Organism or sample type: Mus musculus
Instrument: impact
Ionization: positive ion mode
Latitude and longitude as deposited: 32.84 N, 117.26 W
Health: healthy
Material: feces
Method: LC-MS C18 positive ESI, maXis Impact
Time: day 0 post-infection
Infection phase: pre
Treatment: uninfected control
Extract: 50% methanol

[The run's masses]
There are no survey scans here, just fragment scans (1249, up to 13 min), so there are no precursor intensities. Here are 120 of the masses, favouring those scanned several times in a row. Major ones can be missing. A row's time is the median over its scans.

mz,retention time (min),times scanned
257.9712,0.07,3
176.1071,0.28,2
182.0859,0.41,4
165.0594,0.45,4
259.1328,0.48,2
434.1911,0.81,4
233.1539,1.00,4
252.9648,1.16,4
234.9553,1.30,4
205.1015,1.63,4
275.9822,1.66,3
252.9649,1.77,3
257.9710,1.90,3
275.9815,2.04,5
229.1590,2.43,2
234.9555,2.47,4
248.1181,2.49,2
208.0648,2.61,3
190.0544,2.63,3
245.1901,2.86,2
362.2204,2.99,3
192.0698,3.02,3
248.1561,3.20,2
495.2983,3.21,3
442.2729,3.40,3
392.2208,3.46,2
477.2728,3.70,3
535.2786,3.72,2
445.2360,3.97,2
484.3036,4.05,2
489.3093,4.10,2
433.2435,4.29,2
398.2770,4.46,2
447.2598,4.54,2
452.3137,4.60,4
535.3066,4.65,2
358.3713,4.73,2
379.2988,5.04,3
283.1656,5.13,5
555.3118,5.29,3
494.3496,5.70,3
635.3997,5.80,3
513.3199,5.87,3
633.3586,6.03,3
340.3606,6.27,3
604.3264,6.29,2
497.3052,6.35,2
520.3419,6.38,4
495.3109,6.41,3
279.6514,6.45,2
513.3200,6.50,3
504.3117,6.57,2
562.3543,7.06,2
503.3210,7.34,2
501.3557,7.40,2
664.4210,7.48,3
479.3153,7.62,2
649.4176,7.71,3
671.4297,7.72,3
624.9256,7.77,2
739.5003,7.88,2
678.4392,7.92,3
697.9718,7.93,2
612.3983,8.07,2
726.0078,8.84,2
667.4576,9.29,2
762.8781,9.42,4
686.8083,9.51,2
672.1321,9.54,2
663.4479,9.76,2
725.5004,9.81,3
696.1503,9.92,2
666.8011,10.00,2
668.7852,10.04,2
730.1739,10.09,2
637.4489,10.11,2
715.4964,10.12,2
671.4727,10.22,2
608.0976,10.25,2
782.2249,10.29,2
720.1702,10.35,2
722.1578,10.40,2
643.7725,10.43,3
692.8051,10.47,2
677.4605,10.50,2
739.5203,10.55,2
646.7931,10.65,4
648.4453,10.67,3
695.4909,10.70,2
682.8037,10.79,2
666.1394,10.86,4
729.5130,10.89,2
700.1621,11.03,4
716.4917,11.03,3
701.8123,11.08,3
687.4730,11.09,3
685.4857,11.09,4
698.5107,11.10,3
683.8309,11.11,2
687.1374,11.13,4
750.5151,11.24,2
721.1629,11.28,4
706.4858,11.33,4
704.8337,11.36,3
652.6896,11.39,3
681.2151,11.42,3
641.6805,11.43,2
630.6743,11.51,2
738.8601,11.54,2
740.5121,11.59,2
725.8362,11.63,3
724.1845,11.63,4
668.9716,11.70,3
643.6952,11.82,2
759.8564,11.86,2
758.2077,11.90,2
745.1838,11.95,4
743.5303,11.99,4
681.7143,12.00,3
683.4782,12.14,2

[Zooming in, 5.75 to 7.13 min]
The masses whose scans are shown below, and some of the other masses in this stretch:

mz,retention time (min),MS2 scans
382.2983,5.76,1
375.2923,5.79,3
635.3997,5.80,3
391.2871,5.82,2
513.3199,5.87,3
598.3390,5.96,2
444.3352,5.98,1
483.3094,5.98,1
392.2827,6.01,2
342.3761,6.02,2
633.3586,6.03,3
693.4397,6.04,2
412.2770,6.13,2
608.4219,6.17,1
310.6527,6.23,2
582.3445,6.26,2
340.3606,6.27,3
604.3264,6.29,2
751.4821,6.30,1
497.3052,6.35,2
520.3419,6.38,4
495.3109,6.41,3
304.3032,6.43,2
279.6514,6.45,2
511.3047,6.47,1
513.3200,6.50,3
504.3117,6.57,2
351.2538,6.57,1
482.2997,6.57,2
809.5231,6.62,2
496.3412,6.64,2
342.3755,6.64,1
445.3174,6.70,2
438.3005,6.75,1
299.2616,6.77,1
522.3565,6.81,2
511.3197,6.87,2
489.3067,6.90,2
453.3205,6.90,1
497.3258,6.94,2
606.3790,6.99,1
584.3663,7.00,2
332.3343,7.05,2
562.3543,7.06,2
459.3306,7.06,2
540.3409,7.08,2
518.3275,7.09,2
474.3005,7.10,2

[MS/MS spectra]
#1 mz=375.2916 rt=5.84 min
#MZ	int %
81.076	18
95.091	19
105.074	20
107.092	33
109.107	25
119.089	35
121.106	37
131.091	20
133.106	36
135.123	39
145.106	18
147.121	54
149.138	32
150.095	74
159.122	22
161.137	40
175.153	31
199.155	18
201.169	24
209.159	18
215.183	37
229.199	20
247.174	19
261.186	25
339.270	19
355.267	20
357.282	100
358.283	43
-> The ion is C24H39O3+. Some main peaks are unassigned, so the spectrum may be mixed.

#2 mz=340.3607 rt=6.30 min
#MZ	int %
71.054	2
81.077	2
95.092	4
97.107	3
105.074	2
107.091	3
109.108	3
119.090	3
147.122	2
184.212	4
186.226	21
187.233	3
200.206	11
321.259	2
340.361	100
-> Best ion formula, uncertain: C22H46NO+. This scan alone may not settle the call.

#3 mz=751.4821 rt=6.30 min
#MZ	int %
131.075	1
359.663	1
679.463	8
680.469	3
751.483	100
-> Best ion formula, uncertain: C36H72NaO14+. Another ion of the same compound would help confirm this. Estimated probability 0.74.

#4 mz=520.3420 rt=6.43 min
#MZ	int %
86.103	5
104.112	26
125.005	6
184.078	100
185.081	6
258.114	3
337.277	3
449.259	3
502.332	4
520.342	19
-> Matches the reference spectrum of LPC 18:2: C26H50NO7P, ion [M+H]+. Double-bond position and branching are not determined. Compound class: lysophosphatidylcholine.
Fragment ions: m/z 184.078 C12H10NO+ | m/z 502.332 C26H49NO6P+ loss of H2O | m/z 520.342 C26H51NO7P+ precursor

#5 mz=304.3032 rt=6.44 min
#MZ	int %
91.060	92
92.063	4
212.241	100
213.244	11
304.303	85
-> Best ion formula, uncertain: C21H38N+. This scan alone may not settle the call. Some main peaks are unassigned, so the spectrum may be mixed.

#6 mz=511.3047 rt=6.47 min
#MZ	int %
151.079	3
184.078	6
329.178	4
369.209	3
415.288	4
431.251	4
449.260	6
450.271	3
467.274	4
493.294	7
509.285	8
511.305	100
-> Best ion formula, uncertain: C29H44NaO6+. This scan alone may not settle the call.

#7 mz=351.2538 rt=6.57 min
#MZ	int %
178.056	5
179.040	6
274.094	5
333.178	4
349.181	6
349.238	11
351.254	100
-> The ion is C19H36NaO4+. Another ion of the same compound would help confirm this.

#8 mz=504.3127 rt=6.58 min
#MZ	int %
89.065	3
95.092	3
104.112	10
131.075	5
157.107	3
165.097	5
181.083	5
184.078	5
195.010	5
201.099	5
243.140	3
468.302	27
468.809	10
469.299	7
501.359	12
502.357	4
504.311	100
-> Best ion formula, uncertain: C25H47NO7P+. Possibly formed in the source.

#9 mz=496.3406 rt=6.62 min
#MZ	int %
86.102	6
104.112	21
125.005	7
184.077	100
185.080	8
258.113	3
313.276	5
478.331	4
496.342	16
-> The ion is C24H51NO7P+. Estimated probability 0.99. Class: Glycerophospholipids.
Fragment ions: m/z 184.077 C12H10NO+ | m/z 313.276 C19H37O3+ | m/z 496.342 C24H51NO7P+ precursor

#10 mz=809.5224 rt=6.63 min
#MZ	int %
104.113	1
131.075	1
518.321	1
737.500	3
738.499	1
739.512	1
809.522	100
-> Best ion formula, uncertain: C39H78NaO15+. Another ion of the same compound would help confirm this. Estimated probability 0.70.
Fragment ions: m/z 737.500 C36H74NaO13+ loss of C3H4O2 | m/z 809.522 C39H78NaO15+ precursor

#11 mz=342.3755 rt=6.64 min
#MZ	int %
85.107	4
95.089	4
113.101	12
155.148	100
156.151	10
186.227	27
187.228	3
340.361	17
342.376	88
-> Best ion formula, uncertain: C22H48NO+. The call may need more than this one scan. Some main peaks are unassigned, so the spectrum may be mixed.

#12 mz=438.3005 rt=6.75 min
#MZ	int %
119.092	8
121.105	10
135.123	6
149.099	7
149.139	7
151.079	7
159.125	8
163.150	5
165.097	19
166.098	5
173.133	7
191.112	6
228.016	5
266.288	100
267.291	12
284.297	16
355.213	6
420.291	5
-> Likely the lipid LPE O-16:1 (C21H44NO6P, [M+H]+). Estimated probability 0.72.
Fragment ions: m/z 163.150 C12H19+ | m/z 173.133 C13H17+ | m/z 266.288 C18H36N+ | m/z 284.297 C18H38NO+ | m/z 420.291 C21H43NO5P+ loss of H2O

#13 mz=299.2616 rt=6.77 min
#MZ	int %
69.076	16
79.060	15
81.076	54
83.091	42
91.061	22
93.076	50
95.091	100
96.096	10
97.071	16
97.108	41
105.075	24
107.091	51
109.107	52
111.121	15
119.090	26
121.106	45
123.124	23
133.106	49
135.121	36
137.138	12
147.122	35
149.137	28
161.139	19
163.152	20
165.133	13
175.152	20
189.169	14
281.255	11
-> Best ion formula, uncertain: C18H35O3+. This scan alone may not settle the call. Some main peaks are unassigned, so the spectrum may be mixed.

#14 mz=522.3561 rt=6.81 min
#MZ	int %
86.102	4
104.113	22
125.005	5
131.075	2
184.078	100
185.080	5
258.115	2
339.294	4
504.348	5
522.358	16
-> LPC 18:1, C26H52NO7P, [M+H]+ (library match). Belongs to lysophosphatidylcholine.
Fragment ions: m/z 184.078 C12H10NO+ | m/z 504.348 C26H51NO6P+ loss of H2O | m/z 522.358 C26H53NO7P+ precursor

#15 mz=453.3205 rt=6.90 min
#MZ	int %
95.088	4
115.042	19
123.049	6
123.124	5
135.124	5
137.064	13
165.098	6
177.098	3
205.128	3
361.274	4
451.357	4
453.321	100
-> The ion is C24H46NaO6+. This scan alone may not settle the call.

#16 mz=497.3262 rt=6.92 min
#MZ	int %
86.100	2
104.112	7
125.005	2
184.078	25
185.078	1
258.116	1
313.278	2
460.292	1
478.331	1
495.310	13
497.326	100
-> Best ion formula, uncertain: C29H46NaO5+. This scan alone may not settle the call.

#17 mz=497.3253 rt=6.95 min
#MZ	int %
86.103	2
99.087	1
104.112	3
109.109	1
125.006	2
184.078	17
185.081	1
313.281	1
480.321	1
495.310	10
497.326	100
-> Best ion formula, uncertain: C29H46NaO5+. This scan alone may not settle the call.

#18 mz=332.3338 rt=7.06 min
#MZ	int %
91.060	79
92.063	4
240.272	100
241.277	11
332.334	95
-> [M]+ of C23H42N: Benzyl-dimethyl-tetradecylammonium, CCCCCCCCCCCCCC[N+](C)(C)Cc1ccccc1, or an isomer much like it. Estimated probability 0.96. Class: Benzene and substituted derivatives.
Fragment ions: m/z 240.272 C16H34N+ loss of C7H8 | m/z 332.334 C23H42N+ precursor

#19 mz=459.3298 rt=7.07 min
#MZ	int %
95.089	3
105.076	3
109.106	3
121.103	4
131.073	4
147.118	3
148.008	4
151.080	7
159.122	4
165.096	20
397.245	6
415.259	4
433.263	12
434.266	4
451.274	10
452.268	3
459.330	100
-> Low-mass fragments fit 147.118 C11H15+, 121.103 C9H13+. No confident formula. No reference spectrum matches.

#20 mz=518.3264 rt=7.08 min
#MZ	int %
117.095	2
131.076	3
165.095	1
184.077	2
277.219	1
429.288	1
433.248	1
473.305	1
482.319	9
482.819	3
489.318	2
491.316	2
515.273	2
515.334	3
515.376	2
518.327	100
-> Best ion formula, uncertain: C26H49NO7P+.

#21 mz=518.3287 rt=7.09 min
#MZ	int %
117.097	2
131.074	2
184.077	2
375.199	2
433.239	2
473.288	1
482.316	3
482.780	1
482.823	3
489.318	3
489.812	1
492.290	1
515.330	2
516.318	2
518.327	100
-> Best ion formula, uncertain: C26H49NO7P+. This scan alone may not settle the call.

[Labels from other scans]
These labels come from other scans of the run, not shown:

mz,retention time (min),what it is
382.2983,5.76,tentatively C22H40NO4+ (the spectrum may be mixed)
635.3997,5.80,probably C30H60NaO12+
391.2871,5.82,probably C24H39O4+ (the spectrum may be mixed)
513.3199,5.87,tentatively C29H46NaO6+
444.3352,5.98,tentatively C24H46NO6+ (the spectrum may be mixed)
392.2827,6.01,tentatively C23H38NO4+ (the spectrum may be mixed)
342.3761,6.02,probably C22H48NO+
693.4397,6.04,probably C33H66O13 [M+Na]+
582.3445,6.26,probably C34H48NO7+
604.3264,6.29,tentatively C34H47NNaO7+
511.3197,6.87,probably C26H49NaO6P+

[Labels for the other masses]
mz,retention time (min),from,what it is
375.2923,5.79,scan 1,probably C24H39O3+ (the spectrum may be mixed)
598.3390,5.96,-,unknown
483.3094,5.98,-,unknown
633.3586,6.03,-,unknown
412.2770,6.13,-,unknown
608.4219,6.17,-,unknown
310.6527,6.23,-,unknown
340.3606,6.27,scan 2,tentatively C22H46NO+
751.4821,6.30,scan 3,tentatively C36H72NaO14+
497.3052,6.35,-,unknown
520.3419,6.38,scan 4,"putatively LPC 18:2, C26H50NO7P [M+H]+"
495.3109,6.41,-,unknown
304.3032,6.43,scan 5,tentatively C21H38N+ (the spectrum may be mixed)
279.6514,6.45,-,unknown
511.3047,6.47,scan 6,tentatively C29H44NaO6+
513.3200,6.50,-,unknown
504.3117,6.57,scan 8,tentatively C25H47NO7P+
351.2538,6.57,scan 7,probably C19H36NaO4+
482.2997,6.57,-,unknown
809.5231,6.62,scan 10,tentatively C39H78NaO15+
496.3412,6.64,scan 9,C24H51NO7P+
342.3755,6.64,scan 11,tentatively C22H48NO+ (the spectrum may be mixed)
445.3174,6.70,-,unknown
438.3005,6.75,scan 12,"likely LPE O-16:1, C21H44NO6P [M+H]+"
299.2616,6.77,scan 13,tentatively C18H35O3+ (the spectrum may be mixed)
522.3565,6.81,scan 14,"putatively LPC 18:1, C26H52NO7P [M+H]+"
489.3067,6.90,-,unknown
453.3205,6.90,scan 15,probably C24H46NaO6+
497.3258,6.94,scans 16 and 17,tentatively C29H46NaO5+
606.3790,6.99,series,"likely an ethoxylated polymer, in a series 44.026 Da apart in neutral mass"
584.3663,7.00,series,"likely an ethoxylated polymer, in a series 44.026 Da apart in neutral mass"
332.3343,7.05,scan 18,"Benzyl-dimethyl-tetradecylammonium or an isomer, C23H42N [M]+, usually a lab contaminant"
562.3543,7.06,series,"likely an ethoxylated polymer, in a series 44.026 Da apart in neutral mass"
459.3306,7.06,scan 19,unknown
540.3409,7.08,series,"likely an ethoxylated polymer, in a series 44.026 Da apart in neutral mass"
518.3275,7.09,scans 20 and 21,"tentatively C26H49NO7P+, in a PEG-type series, so probably a contaminant"
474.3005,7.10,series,"likely an ethoxylated polymer, in a series 44.026 Da apart in neutral mass"